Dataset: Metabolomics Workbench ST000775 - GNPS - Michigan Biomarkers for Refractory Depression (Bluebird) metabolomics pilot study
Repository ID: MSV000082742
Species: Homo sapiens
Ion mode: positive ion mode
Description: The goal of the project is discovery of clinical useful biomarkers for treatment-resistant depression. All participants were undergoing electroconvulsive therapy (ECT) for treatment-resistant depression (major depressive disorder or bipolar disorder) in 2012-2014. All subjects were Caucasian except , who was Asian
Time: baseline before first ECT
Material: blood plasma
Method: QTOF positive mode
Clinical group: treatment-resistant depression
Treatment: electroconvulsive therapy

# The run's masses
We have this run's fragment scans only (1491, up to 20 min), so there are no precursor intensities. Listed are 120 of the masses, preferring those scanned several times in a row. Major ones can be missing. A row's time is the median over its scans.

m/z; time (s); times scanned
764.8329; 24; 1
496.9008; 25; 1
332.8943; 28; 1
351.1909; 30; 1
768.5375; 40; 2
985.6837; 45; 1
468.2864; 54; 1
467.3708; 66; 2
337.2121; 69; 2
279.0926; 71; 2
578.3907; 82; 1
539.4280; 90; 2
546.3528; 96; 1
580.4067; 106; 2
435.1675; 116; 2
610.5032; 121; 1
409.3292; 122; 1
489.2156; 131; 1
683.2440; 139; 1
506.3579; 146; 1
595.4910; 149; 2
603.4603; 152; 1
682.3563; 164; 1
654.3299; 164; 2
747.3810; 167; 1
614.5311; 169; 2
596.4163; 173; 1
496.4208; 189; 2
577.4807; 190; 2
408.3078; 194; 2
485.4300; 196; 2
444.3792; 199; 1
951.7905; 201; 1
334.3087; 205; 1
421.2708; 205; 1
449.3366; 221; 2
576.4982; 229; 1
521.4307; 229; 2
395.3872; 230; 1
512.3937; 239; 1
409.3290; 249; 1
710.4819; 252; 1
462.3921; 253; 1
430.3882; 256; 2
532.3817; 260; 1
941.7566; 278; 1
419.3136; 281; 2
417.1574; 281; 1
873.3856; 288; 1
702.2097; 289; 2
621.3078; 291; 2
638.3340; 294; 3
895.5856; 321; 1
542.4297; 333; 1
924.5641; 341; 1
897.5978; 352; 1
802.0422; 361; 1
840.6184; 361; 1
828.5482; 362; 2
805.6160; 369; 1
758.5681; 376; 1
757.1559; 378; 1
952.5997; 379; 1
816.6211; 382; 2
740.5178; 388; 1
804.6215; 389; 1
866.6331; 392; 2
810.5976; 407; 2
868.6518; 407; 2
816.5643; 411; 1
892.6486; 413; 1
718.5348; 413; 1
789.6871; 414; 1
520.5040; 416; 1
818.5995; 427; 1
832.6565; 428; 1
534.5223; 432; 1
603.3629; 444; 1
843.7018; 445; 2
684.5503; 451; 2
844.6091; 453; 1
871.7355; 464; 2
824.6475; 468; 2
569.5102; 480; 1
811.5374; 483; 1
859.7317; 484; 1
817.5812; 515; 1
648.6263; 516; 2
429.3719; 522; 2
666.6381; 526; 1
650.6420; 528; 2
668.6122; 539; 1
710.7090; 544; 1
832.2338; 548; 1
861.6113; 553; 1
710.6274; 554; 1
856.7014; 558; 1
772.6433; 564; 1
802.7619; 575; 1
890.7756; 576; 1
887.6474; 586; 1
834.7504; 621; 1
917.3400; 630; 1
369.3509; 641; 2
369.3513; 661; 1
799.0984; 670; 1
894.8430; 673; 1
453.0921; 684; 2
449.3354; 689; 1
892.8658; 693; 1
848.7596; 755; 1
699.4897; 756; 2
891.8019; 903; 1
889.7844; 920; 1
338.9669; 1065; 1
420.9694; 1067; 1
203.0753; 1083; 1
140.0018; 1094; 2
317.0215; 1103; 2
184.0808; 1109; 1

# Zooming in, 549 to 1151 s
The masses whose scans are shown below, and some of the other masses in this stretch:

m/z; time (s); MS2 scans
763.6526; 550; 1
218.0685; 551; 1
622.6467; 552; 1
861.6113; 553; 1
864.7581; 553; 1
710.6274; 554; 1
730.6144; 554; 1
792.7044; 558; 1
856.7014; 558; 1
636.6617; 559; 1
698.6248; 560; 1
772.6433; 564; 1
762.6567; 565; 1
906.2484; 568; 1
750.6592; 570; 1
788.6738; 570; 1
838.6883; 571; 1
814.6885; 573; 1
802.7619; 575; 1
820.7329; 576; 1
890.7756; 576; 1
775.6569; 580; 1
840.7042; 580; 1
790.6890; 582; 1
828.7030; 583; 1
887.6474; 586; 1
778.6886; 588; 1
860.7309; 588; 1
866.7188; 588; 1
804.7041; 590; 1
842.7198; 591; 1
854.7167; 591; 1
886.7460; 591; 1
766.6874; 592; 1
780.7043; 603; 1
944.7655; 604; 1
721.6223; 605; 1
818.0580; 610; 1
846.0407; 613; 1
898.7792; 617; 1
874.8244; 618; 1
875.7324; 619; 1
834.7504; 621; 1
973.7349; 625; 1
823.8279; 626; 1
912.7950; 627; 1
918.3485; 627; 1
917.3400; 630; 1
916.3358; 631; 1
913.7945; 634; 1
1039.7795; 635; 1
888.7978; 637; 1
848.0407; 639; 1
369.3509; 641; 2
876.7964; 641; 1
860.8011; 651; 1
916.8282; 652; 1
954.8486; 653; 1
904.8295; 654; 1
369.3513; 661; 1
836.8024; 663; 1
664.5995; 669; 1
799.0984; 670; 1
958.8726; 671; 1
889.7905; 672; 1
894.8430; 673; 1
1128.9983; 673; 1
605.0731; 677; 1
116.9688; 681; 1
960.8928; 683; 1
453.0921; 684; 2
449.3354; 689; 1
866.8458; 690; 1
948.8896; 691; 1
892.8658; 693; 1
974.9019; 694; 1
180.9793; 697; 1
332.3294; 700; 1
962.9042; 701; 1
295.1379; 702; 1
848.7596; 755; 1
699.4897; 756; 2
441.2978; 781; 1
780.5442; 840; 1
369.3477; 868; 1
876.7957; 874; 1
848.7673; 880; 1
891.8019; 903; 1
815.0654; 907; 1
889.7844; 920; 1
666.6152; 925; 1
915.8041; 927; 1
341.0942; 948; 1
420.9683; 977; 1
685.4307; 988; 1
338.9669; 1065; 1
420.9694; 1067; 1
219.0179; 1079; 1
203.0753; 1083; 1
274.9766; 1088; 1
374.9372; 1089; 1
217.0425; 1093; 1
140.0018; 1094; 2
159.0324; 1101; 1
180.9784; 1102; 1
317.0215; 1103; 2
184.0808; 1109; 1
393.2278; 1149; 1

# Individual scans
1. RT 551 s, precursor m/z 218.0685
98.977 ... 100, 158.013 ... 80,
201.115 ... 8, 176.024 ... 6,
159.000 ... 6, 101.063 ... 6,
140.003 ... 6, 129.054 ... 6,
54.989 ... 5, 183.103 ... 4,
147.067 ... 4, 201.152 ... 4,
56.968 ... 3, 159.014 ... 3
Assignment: Reads as calcium adduct ion (CaC7H16NO4+). Confidence 0.62.

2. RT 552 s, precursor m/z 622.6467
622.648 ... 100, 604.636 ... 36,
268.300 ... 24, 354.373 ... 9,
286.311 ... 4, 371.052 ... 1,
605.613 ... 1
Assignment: Likely formula C41H83NO2 ([M+H]+, ion C41H84NO2+). Confidence 0.99.
Peak assignments: 622.648 C41H84NO2+ (precursor); 604.636 C41H82NO+ loss of H2O; 354.373 C23H48NO+; 286.311 C18H40NO+; 268.300 C18H38N+
Ranked candidates for C41H83NO2 [M+H]+: CCCCCCCCCCCCCCCCCCCCCCC(=O)NC(C)C(O)CCCCCCCCCCCCCCC (in silico), p=0.19; other, p=0.81

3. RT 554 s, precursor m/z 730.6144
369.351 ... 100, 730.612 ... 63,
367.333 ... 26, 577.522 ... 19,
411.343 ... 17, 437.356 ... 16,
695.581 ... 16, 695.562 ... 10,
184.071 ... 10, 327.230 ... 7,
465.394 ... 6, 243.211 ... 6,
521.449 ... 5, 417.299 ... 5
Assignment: Likely the lipid CE 22:6;O (C49H76O3, [M+NH4]+). This scan alone may not settle the call. Confidence 0.70.
Peak assignments: 730.612 C49H80NO3+ (precursor); 695.581 C49H75O2+ loss of H2O + NH3; 577.522 C40H67NO+•; 369.351 C27H45+; 327.230 C22H31O2+; 243.211 C18H27+

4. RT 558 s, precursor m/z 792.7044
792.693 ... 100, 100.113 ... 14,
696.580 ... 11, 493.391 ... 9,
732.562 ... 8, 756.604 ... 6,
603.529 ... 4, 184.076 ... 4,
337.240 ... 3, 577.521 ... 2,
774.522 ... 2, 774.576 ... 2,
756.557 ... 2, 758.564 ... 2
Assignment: Tentative composition C49H94NO6+.

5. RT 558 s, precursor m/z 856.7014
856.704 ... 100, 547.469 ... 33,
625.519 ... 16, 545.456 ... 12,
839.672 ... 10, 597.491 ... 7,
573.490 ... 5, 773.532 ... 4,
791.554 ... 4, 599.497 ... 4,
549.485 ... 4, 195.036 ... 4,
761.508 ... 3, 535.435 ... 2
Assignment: Tentative composition C53H94NO7+.
Peak assignments: 856.704 C53H94NO7+ (precursor); 839.672 C53H91O7+ loss of NH3; 625.519 C41H69O4+; 597.491 C39H65O4+; 573.490 C37H65O4+; 549.485 C35H65O4+; 547.469 C35H63O4+; 545.456 C35H61O4+; 535.435 C33H59O5+

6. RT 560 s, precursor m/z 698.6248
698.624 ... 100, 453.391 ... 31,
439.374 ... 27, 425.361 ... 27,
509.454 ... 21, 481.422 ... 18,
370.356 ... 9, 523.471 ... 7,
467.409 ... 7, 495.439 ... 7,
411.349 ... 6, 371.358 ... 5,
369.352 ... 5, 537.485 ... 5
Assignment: Level 3: TG 39:0 | C42H80O6 | [M+NH4]+. Only the total of carbons and double bonds is known.
Peak assignments: 698.624 C42H84NO6+ (precursor); 537.485 C34H65O4+; 523.471 C33H63O4+; 509.454 C32H61O4+; 495.439 C31H59O4+; 481.422 C30H57O4+; 467.409 C29H55O4+; 425.361 C26H49O4+; 411.349 C25H47O4+; 369.352 C27H45+

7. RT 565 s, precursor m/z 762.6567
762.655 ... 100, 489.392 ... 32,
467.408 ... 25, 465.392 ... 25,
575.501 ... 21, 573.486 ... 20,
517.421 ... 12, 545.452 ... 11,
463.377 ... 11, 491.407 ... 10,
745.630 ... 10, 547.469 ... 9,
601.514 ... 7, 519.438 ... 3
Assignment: triacylglycerol; TG 44:3; C47H84O6; [M+NH4]+. Only the total of carbons and double bonds is known.
Peak assignments: 762.655 C47H88NO6+ (precursor); 745.630 C47H85O6+ loss of NH3; 575.501 C37H67O4+; 573.486 C37H65O4+; 547.469 C35H63O4+; 519.438 C33H59O4+; 491.407 C31H55O4+; 489.392 C31H53O4+; 467.408 C29H55O4+; 465.392 C29H53O4+; 463.377 C29H51O4+

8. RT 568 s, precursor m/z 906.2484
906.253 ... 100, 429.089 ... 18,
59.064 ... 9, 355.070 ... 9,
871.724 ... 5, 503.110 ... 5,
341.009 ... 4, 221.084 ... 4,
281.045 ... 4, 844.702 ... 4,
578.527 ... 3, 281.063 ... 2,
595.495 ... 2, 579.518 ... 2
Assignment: Reads as siloxane background ion. This scan alone may not settle the call. Confidence 0.93.

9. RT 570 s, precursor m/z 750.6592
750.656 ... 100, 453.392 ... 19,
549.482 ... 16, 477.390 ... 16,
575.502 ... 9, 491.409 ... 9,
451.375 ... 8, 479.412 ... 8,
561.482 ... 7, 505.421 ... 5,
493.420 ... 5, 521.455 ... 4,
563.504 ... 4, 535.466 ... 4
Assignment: triacylglycerol; TG 43:2; C46H84O6; [M+NH4]+.
Peak assignments: 750.656 C46H88NO6+ (precursor); 575.502 C37H67O4+; 563.504 C36H67O4+; 521.455 C33H61O4+; 491.409 C31H55O4+; 479.412 C30H55O4+; 453.392 C28H53O4+

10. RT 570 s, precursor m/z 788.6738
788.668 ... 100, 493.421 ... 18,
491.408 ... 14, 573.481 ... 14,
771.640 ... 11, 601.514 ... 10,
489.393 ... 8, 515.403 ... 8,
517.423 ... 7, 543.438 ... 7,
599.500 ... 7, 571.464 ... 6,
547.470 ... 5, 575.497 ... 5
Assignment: Level 4: C49H90NO6+.
Peak assignments: 788.668 C49H90NO6+ (precursor); 599.500 C39H67O4+; 571.464 C36H61NO4+•; 547.470 C35H63O4+; 543.438 C35H59O4+; 517.423 C33H57O4+; 491.408 C31H55O4+; 489.393 C31H53O4+

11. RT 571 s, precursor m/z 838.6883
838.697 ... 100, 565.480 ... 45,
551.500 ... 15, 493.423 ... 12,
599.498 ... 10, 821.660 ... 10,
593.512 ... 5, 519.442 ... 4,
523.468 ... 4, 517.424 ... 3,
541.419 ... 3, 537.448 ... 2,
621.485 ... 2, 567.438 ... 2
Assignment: Ion formula C53H92NO6+; adduct and structure open. Confidence 0.97.
Peak assignments: 838.697 C53H92NO6+ (precursor); 621.485 C41H65O4+; 593.512 C37H69O5+; 567.438 C37H59O4+; 565.480 C35H65O5+; 551.500 C35H67O4+; 537.448 C33H61O5+; 519.442 C33H59O4+; 517.424 C33H57O4+; 493.423 C31H57O4+

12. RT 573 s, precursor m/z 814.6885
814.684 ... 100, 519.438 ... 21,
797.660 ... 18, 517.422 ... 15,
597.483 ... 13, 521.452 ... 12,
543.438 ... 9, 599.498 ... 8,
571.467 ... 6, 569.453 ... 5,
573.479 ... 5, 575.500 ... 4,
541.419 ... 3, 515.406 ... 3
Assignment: The ion is best explained as C51H92NO6+.
Peak assignments: 814.684 C51H92NO6+ (precursor); 575.500 C37H67O4+; 573.479 C36H63NO4+•; 569.453 C37H61O4+; 543.438 C35H59O4+; 519.438 C33H59O4+; 517.422 C33H57O4+

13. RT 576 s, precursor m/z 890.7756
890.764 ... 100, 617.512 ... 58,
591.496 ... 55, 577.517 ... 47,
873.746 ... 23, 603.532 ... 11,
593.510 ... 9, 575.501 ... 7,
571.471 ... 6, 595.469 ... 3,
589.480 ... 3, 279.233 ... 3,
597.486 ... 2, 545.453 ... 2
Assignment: Ion formula C55H104NO7+; adduct and structure open. Confidence 0.99.
Peak assignments: 617.512 C39H69O5+; 603.532 C39H71O4+; 593.510 C37H69O5+; 591.496 C37H67O5+; 589.480 C37H65O5+; 577.517 C37H69O4+; 575.501 C37H67O4+; 279.233 C18H31O2+

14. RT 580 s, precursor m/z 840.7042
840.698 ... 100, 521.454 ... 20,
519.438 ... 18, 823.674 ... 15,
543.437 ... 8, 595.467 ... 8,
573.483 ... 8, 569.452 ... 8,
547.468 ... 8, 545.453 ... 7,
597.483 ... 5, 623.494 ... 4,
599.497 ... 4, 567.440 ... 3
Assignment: The ion is best explained as C53H94NO6+.
Peak assignments: 623.494 C40H65NO4+•; 567.440 C37H59O4+; 521.454 C33H61O4+; 519.438 C33H59O4+

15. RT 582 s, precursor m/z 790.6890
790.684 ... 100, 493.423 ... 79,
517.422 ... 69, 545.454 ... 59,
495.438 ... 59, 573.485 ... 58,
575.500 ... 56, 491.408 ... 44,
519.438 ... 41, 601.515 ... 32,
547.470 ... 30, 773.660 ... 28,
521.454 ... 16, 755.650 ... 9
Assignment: Formula only (level 4): ion C49H92NO6+; adduct uncertain.
Peak assignments: 790.684 C49H92NO6+ (precursor); 573.485 C37H65O4+; 547.470 C35H63O4+; 545.454 C35H61O4+; 521.454 C33H61O4+; 519.438 C33H59O4+; 517.422 C33H57O4+; 495.438 C31H59O4+; 493.423 C31H57O4+; 491.408 C31H55O4+

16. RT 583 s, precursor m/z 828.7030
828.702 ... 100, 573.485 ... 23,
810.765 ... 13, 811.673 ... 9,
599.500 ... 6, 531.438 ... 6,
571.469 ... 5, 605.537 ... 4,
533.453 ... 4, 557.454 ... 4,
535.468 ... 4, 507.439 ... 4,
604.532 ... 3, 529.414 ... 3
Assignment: Tentative composition C52H94NO6+. Confidence 0.87.
Peak assignments: 828.702 C52H94NO6+ (precursor); 605.537 C38H71NO4+•; 604.532 C38H70NO4+; 599.500 C39H67O4+; 573.485 C37H65O4+; 571.469 C37H63O4+; 557.454 C36H61O4+; 531.438 C34H59O4+; 529.414 C33H55NO4+•; 507.439 C32H59O4+

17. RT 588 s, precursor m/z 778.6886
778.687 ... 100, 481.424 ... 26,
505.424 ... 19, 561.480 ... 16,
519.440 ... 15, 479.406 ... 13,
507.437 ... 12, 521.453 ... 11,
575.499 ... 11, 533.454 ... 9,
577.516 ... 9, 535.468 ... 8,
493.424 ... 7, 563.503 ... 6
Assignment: Ion formula C48H92NO6+; adduct and structure open. Confidence 1.00.
Peak assignments: 778.687 C48H92NO6+ (precursor); 577.516 C37H69O4+; 563.503 C36H67O4+; 561.480 C35H63NO4+•; 533.454 C34H61O4+; 521.453 C33H61O4+; 519.440 C33H59O4+; 505.424 C32H57O4+; 493.424 C31H57O4+; 481.424 C30H57O4+

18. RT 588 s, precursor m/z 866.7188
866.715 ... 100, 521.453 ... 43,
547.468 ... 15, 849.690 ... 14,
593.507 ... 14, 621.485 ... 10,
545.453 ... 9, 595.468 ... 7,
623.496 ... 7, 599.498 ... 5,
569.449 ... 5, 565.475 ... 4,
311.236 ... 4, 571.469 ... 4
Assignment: Precursor ion composition C55H96NO6+; no structure assigned.
Peak assignments: 866.715 C55H96NO6+ (precursor); 623.496 C40H65NO4+•; 621.485 C41H65O4+; 593.507 C36H67NO5+•; 569.449 C36H59NO4+•; 565.475 C34H63NO5+•; 545.453 C35H61O4+; 311.236 C22H31O+

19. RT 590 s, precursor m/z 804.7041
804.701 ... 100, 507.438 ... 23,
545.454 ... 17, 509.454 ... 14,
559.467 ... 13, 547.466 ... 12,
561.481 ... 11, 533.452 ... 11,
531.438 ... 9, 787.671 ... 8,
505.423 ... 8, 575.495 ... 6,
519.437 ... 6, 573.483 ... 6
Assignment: Precursor ion composition C50H94NO6+; no structure assigned.
Peak assignments: 804.701 C50H94NO6+ (precursor); 575.495 C36H65NO4+•; 545.454 C35H61O4+; 531.438 C34H59O4+; 509.454 C32H61O4+; 507.438 C32H59O4+; 505.423 C32H57O4+

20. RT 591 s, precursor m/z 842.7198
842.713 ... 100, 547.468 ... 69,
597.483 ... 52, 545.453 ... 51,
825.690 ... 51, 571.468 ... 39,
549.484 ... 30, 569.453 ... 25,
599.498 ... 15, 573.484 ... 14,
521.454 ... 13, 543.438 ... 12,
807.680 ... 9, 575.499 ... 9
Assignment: Level 4: C53H96NO6+.
Peak assignments: 543.438 C35H59O4+; 521.454 C33H61O4+

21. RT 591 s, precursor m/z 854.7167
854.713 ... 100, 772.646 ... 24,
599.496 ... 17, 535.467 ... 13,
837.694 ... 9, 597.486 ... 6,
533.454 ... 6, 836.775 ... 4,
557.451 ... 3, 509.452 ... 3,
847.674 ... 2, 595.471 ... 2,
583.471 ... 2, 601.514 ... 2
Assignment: Precursor ion composition C54H96NO6+; no structure assigned.
Peak assignments: 837.694 C54H93O6+ loss of NH3; 772.646 C48H86NO6+ loss of C6H10; 599.496 C38H65NO4+•; 597.486 C39H65O4+; 595.471 C39H63O4+; 583.471 C38H63O4+; 533.454 C34H61O4+

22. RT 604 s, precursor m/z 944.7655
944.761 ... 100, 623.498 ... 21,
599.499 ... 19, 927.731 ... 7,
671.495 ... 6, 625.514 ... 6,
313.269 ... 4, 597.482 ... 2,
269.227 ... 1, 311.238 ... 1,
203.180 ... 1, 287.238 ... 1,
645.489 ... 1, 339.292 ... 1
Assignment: Tentative composition C59H103NNaO6+. Another ion of the same compound would help confirm this. Confidence 0.73.
Peak assignments: 944.761 C59H103NNaO6+ (precursor); 645.489 C41H66NaO4+; 625.514 C39H70NaO4+; 623.498 C39H68NaO4+; 599.499 C37H68NaO4+; 597.482 C37H66NaO4+; 311.238 C22H31O+; 287.238 C20H31O+; 269.227 C20H29+; 203.180 C15H23+

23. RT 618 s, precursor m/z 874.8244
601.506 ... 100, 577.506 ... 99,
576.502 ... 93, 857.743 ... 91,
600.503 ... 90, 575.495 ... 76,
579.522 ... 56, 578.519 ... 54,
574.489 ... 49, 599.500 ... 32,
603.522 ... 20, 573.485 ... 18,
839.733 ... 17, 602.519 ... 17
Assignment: Tentative composition C56H108NO5+.

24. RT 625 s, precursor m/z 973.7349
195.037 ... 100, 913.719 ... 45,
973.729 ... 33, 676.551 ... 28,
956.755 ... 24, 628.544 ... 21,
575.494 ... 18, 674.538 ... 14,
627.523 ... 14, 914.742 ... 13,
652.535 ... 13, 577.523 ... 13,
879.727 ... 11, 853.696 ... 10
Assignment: Mass differences fit C2H4O2 to 913.719.

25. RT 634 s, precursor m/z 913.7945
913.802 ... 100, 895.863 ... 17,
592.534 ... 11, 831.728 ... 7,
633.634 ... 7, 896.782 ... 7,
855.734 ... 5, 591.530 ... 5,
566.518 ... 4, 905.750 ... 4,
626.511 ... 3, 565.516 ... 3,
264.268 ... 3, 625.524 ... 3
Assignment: Tentative composition C58H106NO6+. The selected precursor is its M+1 isotope peak. Confidence 0.83.

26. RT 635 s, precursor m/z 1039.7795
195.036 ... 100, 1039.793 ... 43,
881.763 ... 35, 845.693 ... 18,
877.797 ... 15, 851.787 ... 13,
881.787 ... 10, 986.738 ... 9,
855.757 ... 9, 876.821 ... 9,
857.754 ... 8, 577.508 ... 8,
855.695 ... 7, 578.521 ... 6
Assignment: Tentatively the lipid PC 54:10 (C62H104NO8P, [M+NH4]+). Confidence 0.56.
Peak assignments: 1039.793 C62H108N2O8P+ (precursor); 986.738 C62H101NO6P+ loss of 2 H2O + NH3; 876.821 C59H106NO3+

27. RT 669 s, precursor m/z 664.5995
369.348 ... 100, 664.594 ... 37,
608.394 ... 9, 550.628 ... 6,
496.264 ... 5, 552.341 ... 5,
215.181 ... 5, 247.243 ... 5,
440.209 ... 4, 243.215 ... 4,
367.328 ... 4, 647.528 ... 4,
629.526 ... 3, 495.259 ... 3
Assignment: Ranked ion formulas (unconfirmed): C40H78N3O4+ 0.10.

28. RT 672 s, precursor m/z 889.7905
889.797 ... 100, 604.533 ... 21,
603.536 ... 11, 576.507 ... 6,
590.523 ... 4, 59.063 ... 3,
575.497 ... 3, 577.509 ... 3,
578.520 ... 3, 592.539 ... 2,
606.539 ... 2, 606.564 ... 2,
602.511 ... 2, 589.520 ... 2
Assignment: Tentative composition C55H105N2O6+. Another ion of the same compound would help confirm this. Confidence 0.52.
Peak assignments: 889.797 C55H105N2O6+ (precursor); 604.533 C38H70NO4+; 602.511 C38H68NO4+; 577.509 C36H67NO4+•; 575.497 C32H67N2O6+

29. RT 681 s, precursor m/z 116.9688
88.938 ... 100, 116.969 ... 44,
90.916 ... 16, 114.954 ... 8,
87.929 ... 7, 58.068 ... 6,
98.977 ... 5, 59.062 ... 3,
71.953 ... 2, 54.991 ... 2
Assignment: Reads as inorganic or metal-containing ion. Confidence 0.80.

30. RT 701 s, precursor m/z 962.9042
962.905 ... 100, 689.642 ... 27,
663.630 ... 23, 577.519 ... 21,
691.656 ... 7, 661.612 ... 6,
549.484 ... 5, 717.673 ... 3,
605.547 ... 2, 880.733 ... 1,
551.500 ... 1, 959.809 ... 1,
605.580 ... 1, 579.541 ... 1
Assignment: [M+NH4]+ of TG 58:1, C61H116O6 (rule-based lipid annotation). Only the total of carbons and double bonds is known.
Peak assignments: 962.905 C61H120NO6+ (precursor); 717.673 C47H89O4+; 689.642 C45H85O4+; 663.630 C43H83O4+; 661.612 C43H81O4+; 605.547 C39H73O4+; 577.519 C37H69O4+

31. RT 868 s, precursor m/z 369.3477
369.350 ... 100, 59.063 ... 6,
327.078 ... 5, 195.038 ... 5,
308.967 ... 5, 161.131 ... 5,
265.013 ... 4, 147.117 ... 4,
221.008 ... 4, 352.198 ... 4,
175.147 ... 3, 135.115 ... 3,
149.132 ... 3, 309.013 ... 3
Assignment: Tentative composition C27H45+. This spectrum alone may not be enough to confirm it.

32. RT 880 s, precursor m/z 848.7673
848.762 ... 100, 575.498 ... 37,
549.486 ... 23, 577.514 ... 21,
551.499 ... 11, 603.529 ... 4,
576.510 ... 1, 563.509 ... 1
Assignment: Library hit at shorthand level: TG 50:2 | C53H98O6 | [M+NH4]+.
Peak assignments: 848.762 C53H102NO6+ (precursor); 549.486 C35H65O4+

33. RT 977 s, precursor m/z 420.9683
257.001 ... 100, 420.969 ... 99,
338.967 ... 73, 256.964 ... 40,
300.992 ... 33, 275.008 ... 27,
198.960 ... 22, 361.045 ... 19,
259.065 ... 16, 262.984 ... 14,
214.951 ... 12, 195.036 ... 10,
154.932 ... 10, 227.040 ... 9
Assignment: Reads as inorganic or metal-containing ion. Confidence 0.80.

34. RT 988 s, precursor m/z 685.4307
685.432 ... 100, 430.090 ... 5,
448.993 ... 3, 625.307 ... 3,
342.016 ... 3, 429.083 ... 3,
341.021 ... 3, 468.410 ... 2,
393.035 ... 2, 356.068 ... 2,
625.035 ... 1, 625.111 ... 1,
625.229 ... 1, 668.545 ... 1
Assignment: Tentative composition C42H63NaO4P+. Another ion of the same compound would help confirm this.

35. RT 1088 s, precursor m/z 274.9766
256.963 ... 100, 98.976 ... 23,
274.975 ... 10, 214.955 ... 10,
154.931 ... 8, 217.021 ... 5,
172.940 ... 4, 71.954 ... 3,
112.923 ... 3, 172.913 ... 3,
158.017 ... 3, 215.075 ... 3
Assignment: Reads as inorganic or metal-containing ion. Confidence 0.80.

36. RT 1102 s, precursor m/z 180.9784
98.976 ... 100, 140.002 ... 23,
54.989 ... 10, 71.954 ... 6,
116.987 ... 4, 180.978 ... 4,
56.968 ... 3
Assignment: Reads as inorganic or metal-containing ion. Confidence 0.80.

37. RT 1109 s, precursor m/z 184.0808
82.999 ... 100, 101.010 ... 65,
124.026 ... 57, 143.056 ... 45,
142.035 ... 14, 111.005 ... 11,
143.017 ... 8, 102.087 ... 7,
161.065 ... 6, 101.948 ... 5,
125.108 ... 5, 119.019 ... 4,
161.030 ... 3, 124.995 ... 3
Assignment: Mass differences fit C3H6 to 142.035.

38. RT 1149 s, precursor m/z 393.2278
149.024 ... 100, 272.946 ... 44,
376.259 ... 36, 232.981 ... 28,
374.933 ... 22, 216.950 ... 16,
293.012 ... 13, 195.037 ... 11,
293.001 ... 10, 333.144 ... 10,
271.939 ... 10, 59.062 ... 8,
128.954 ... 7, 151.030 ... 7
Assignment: Tentative composition C22H33O6+. This scan alone may not settle the call.

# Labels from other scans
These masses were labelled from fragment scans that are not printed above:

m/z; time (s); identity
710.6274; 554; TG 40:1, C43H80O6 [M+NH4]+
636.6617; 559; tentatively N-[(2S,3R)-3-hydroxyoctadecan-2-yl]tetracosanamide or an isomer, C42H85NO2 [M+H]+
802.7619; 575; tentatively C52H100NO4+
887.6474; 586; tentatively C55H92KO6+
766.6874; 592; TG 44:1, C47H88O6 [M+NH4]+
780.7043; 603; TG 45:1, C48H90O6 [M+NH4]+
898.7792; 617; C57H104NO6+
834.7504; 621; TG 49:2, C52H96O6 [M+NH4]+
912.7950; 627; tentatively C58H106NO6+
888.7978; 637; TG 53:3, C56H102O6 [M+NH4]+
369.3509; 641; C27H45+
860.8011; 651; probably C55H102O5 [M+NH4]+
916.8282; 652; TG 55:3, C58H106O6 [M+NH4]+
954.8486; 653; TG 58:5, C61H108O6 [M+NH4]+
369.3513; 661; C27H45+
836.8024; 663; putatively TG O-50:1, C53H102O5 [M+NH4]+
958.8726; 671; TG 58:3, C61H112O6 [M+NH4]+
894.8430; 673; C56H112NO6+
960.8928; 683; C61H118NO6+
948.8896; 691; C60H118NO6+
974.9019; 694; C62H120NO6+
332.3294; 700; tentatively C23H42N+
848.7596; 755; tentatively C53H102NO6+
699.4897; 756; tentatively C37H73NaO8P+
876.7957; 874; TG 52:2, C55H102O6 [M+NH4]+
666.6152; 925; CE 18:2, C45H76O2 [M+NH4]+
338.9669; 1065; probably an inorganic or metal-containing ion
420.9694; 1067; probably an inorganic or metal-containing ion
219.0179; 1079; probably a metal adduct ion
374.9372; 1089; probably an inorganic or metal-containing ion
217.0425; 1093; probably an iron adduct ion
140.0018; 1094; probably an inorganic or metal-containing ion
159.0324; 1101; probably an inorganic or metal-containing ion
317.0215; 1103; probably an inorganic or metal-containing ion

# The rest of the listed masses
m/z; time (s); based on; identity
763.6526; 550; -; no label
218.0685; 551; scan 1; probably a calcium adduct ion
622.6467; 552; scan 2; probably C41H83NO2 [M+H]+
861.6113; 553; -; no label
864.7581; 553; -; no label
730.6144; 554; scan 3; likely CE 22:6;O, C49H76O3 [M+NH4]+
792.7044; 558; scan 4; tentatively C49H94NO6+
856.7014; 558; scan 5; tentatively C53H94NO7+
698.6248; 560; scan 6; TG 39:0, C42H80O6 [M+NH4]+
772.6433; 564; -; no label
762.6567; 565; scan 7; TG 44:3, C47H84O6 [M+NH4]+
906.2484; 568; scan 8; probably a siloxane background ion
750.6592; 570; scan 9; TG 43:2, C46H84O6 [M+NH4]+
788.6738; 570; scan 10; C49H90NO6+
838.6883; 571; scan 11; C53H92NO6+
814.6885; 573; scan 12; C51H92NO6+
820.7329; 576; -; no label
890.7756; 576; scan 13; C55H104NO7+
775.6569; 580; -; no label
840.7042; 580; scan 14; C53H94NO6+
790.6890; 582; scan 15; C49H92NO6+
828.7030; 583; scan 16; tentatively C52H94NO6+
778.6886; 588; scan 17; C48H92NO6+
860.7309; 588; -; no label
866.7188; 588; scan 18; C55H96NO6+
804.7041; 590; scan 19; C50H94NO6+
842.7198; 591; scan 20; C53H96NO6+
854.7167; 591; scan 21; C54H96NO6+
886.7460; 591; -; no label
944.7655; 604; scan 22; tentatively C59H103NNaO6+
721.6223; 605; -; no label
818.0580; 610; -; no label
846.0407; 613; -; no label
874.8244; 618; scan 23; tentatively C56H108NO5+
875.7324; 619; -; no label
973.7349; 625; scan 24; no label
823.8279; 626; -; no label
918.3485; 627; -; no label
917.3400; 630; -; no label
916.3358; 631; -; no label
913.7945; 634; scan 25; perhaps an isotope peak of C58H106NO6+
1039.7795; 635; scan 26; tentatively PC 54:10, C62H104NO8P [M+NH4]+
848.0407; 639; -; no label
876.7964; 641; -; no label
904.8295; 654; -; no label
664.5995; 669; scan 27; no label
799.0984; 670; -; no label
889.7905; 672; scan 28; tentatively C55H105N2O6+
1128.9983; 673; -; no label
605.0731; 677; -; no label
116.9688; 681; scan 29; probably an inorganic or metal-containing ion
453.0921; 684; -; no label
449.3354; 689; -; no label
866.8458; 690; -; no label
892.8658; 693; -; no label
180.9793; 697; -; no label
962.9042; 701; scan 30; TG 58:1, C61H116O6 [M+NH4]+
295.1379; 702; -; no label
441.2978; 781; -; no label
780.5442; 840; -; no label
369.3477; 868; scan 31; tentatively C27H45+
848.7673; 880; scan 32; putatively TG 50:2, C53H98O6 [M+NH4]+
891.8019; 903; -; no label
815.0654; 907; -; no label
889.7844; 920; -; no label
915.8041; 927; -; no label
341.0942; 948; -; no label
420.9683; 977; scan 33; probably an inorganic or metal-containing ion
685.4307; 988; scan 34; tentatively C42H63NaO4P+
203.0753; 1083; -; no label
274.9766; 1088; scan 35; probably an inorganic or metal-containing ion
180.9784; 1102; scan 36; probably an inorganic or metal-containing ion
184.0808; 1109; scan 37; no label
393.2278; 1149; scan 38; tentatively C22H33O6+